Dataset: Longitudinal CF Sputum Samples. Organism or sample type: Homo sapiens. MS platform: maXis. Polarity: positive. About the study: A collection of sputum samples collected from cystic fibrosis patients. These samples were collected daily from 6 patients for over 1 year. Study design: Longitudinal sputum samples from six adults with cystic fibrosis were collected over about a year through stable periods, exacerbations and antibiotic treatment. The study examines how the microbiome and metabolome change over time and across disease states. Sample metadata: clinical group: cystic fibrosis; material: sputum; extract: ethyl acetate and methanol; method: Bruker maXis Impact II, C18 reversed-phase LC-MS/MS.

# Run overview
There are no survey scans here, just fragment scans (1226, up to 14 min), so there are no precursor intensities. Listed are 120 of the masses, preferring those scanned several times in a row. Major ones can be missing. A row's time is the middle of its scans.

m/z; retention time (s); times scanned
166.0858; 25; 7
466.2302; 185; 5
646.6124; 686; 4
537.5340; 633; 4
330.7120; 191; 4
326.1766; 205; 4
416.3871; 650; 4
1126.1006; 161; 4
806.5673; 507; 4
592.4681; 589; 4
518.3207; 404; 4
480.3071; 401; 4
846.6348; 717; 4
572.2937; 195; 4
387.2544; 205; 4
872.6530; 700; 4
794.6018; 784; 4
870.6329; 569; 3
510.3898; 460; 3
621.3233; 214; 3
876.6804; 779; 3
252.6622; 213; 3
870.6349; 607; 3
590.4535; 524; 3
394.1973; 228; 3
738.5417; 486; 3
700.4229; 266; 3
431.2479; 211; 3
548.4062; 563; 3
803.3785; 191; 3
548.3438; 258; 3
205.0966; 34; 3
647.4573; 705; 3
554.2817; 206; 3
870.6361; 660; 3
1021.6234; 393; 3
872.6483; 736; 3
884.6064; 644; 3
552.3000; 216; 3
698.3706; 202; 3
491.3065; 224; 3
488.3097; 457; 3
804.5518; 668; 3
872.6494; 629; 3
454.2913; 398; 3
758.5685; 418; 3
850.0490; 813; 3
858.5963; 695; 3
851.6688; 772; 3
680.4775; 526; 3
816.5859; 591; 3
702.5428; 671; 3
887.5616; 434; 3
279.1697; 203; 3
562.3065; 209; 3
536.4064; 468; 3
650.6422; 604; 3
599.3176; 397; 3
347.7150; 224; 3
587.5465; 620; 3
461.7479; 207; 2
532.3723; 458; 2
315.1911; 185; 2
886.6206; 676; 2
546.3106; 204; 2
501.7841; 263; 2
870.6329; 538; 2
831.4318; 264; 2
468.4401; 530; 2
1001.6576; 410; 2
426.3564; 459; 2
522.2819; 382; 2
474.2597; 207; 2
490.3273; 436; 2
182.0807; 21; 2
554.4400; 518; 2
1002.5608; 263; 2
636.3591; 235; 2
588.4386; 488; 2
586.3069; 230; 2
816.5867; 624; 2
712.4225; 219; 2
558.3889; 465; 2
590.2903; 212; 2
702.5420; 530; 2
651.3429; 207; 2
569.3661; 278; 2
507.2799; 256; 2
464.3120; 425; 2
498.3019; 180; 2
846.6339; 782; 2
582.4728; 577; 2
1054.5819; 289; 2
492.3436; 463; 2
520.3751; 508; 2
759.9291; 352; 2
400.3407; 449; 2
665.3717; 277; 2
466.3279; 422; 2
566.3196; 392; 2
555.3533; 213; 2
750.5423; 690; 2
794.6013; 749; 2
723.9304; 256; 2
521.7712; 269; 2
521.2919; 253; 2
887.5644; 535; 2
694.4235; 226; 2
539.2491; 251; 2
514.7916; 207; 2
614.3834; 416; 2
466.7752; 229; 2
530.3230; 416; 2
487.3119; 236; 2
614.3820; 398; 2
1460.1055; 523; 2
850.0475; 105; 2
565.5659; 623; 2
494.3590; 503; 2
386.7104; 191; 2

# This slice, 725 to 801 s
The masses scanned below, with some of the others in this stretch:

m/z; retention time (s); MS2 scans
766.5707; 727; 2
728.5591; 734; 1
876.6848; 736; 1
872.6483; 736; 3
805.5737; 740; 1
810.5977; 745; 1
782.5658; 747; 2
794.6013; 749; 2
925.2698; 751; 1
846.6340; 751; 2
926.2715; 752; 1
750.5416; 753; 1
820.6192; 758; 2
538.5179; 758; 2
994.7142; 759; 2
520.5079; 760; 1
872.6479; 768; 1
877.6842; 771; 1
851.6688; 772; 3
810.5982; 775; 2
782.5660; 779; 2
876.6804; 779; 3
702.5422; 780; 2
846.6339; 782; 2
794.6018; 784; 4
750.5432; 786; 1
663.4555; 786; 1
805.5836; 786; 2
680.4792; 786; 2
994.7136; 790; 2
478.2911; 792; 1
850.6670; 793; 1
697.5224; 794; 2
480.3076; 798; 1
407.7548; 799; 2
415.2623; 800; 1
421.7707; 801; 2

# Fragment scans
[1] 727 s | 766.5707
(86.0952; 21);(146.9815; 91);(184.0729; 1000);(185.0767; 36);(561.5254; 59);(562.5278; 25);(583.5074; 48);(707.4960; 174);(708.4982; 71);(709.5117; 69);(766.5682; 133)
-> Composition C44H81NO7P+; not identified further. Estimated probability 1.00.
Peaks: 766.5682: C44H81NO7P+ (precursor); 583.5074: C39H67O3+; 184.0729: C5H15NO4P+

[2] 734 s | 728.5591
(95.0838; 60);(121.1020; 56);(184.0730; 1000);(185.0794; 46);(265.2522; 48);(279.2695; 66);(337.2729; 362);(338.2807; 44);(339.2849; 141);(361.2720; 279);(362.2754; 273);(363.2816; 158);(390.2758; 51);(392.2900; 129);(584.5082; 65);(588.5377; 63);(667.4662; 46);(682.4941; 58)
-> C41H79NO7P+; most likely C41H78NO7P as [M+H]+. No structure assigned. Estimated probability 0.93. Class: Glycerophospholipids.
Peaks: 392.2900: C20H43NO4P+; 390.2758: C20H41NO4P+; 361.2720: C23H37O3+; 338.2807: C17H41NO3P+; 337.2729: C21H37O3+; 265.2522: C18H33O+; 185.0794: C9H13O4+; 184.0730: C5H15NO4P+

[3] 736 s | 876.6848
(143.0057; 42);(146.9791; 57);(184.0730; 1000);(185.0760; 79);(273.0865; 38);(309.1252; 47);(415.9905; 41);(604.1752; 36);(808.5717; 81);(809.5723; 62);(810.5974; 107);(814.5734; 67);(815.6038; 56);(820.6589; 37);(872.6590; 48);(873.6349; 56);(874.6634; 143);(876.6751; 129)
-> A weak lead: PC O-44:6, C52H94NO7P, [M+H]+. A better scan would help confirm this. Estimated probability 0.69.
Peaks: 876.6751: C52H95NO7P+ (precursor); 184.0730: C5H15NO4P+

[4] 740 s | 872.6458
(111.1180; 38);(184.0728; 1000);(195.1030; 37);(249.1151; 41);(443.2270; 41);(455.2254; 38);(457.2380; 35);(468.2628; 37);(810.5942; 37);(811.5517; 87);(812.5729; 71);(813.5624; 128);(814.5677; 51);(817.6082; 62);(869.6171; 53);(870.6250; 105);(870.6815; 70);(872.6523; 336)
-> Composition C50H92NNaO7P+; not identified further. This ion alone may not settle the call. Estimated probability 0.96.
Peaks: 872.6523: C50H92NNaO7P+ (precursor); 817.6082: C49H86O7P+

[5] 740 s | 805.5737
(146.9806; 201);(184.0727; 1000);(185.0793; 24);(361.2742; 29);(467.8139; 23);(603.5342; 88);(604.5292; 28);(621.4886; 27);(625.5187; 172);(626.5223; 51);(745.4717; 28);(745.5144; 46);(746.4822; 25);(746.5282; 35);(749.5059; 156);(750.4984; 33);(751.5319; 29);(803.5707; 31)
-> Best ion formula, uncertain: C43H83NO10P+. What was isolated is the M+1 isotope of that ion. Estimated probability 0.53.

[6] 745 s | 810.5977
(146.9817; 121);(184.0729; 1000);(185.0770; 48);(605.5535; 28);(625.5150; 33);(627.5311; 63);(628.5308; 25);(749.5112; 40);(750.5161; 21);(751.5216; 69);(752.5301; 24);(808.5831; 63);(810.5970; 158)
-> Composition C44H86NNaO8P+; not identified further. Estimated probability 0.95.
Peaks: 810.5970: C44H86NNaO8P+ (precursor); 751.5216: C41H77NaO8P+ loss of C3H9N; 146.9817: C2H5NaO4P+

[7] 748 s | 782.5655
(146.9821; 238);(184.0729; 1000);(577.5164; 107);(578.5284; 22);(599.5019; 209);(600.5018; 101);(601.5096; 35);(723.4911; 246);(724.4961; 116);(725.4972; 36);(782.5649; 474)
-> Composition C42H82NNaO8P+; not identified further. Estimated probability 0.97.
Peaks: 782.5649: C42H82NNaO8P+ (precursor); 723.4911: C39H73NaO8P+ loss of C3H9N; 599.5019: C39H67O4+; 146.9821: C2H5NaO4P+

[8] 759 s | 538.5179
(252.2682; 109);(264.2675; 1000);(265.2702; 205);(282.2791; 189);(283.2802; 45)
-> Cer 18:1;O2/16:0, C34H67NO3, [M+H]+; ceramide by its class-specific fragments.
Peaks: 282.2791: C18H36NO+; 264.2675: C18H34N+; 252.2682: C17H34N+

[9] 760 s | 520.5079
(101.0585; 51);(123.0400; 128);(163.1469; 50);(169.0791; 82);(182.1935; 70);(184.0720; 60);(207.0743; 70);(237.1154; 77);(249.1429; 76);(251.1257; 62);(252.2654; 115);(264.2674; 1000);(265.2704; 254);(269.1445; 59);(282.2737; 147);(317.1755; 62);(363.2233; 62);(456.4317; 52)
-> Lipid: Cer 18:1;O2/16:0 (C34H67NO3, [M+H-H2O]+).
Peaks: 264.2674: C18H34N+; 163.1469: C12H19+; 101.0585: C5H9O2+

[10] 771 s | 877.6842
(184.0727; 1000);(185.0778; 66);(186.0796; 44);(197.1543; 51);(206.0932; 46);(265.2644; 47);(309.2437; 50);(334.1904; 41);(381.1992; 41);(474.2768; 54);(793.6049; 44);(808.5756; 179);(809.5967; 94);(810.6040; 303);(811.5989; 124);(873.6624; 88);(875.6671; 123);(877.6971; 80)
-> Probably PC O-44:6, C52H94NO7P, as [M+H]+. What was isolated is the M+1 isotope of that ion. Estimated probability 0.80.

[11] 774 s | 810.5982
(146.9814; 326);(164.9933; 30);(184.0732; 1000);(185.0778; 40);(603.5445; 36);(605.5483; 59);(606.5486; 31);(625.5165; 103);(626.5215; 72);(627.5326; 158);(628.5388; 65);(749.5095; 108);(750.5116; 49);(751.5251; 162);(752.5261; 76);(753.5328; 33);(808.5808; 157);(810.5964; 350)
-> Composition C44H86NNaO8P+; not identified further. Estimated probability 0.95.
Peaks: 810.5964: C44H86NNaO8P+ (precursor); 627.5326: C41H71O4+; 626.5215: C35H74NNaO4P+; 605.5483: C39H73O4+; 146.9814: C2H5NaO4P+

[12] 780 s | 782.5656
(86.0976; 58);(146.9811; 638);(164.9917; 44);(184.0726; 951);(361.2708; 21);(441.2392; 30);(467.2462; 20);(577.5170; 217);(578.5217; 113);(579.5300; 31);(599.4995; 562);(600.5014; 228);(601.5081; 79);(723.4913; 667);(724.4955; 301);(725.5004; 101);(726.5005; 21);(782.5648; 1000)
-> Composition C42H82NNaO8P+; not identified further. Estimated probability 1.00.
Peaks: 782.5648: C42H82NNaO8P+ (precursor); 723.4913: C39H73NaO8P+ loss of C3H9N; 577.5170: C37H69O4+; 164.9917: C2H7NaO5P+; 146.9811: C2H5NaO4P+

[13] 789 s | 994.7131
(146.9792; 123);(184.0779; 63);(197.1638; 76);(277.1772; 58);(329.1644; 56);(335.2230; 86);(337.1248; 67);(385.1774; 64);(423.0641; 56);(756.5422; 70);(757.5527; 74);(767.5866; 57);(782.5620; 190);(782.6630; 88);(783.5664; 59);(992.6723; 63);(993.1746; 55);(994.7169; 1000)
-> [M+Na]+ of Hex2Cer 42:2;O2, C54H101NO13. This ion alone may not settle the call. Estimated probability 0.92.
Peaks: 994.7169: C54H101NNaO13+ (precursor); 782.6630: C48H89NNaO5+; 782.5620: C40H80NO13+; 767.5866: C41H83O12+; 756.5422: C38H78NO13+; 337.1248: C15H22NaO7+; 335.2230: C23H29NO+•; 277.1772: C15H26NaO3+; 146.9792: C3HNO6+•

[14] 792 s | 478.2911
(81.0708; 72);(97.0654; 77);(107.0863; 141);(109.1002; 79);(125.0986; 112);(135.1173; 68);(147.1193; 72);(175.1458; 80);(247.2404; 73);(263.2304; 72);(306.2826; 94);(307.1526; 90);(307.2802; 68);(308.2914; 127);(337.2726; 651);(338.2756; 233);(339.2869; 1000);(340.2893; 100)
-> LPE 18:2, C23H44NO7P, [M+H]+; lysophosphatidylethanolamine by its class-specific fragments.
Peaks: 337.2726: C21H37O3+; 247.2404: C18H31+; 135.1173: C10H15+; 109.1002: C8H13+; 97.0654: C6H9O+

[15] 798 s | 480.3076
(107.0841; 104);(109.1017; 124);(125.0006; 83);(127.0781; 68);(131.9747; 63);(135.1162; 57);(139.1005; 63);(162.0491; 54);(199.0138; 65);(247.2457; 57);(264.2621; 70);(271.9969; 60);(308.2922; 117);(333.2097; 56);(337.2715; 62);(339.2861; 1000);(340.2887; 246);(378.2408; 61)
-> Fragments are those of a lysophosphatidylethanolamine. Mass fits LPE 18:1, C23H46NO7P, as [M+H]+.
Peaks: 199.0138: C8H8O4P+; 135.1162: C10H15+; 109.1017: C8H13+

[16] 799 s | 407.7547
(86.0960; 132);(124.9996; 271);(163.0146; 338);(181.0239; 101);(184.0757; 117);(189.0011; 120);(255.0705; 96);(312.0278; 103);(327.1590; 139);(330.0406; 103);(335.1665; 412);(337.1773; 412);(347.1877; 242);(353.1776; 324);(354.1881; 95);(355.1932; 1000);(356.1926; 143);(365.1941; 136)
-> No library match. No confident formula. By mass alone: 86.0960 C5H12N+.

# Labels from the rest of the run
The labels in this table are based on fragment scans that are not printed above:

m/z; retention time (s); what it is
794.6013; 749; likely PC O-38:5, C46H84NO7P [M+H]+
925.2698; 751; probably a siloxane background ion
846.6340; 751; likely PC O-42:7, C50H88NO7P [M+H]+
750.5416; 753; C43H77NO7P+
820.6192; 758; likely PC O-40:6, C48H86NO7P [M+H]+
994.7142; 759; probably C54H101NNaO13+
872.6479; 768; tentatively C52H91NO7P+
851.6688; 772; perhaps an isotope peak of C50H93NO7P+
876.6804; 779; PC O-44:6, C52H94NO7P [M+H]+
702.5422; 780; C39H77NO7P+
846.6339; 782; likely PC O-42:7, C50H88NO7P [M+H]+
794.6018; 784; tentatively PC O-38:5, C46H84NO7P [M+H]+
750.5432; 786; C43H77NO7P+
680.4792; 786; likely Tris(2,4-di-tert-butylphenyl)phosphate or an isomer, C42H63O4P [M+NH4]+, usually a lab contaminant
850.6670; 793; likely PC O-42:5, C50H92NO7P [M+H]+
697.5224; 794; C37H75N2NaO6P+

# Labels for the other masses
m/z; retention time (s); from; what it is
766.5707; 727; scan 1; C44H81NO7P+
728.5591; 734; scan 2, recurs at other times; probably C41H78NO7P [M+H]+ (perhaps background, or a peak's tail)
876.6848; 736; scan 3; tentatively PC O-44:6, C52H94NO7P [M+H]+
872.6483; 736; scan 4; probably C50H92NNaO7P+
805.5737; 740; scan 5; perhaps an isotope peak of C43H83NO10P+
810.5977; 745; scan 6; C44H86NNaO8P+
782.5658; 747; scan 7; C42H82NNaO8P+
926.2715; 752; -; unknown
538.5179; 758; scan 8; Cer 18:1;O2/16:0, C34H67NO3 [M+H]+
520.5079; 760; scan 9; Cer 18:1;O2/16:0, C34H67NO3 [M+H-H2O]+
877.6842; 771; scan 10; perhaps an isotope peak of C52H95NO7P+
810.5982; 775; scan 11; C44H86NNaO8P+
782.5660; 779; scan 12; C42H82NNaO8P+
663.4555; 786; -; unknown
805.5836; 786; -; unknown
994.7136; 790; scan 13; likely Hex2Cer 42:2;O2, C54H101NO13 [M+Na]+
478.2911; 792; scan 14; LPE 18:2, C23H44NO7P [M+H]+
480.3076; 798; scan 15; LPE 18:1, C23H46NO7P [M+H]+
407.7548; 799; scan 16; unknown
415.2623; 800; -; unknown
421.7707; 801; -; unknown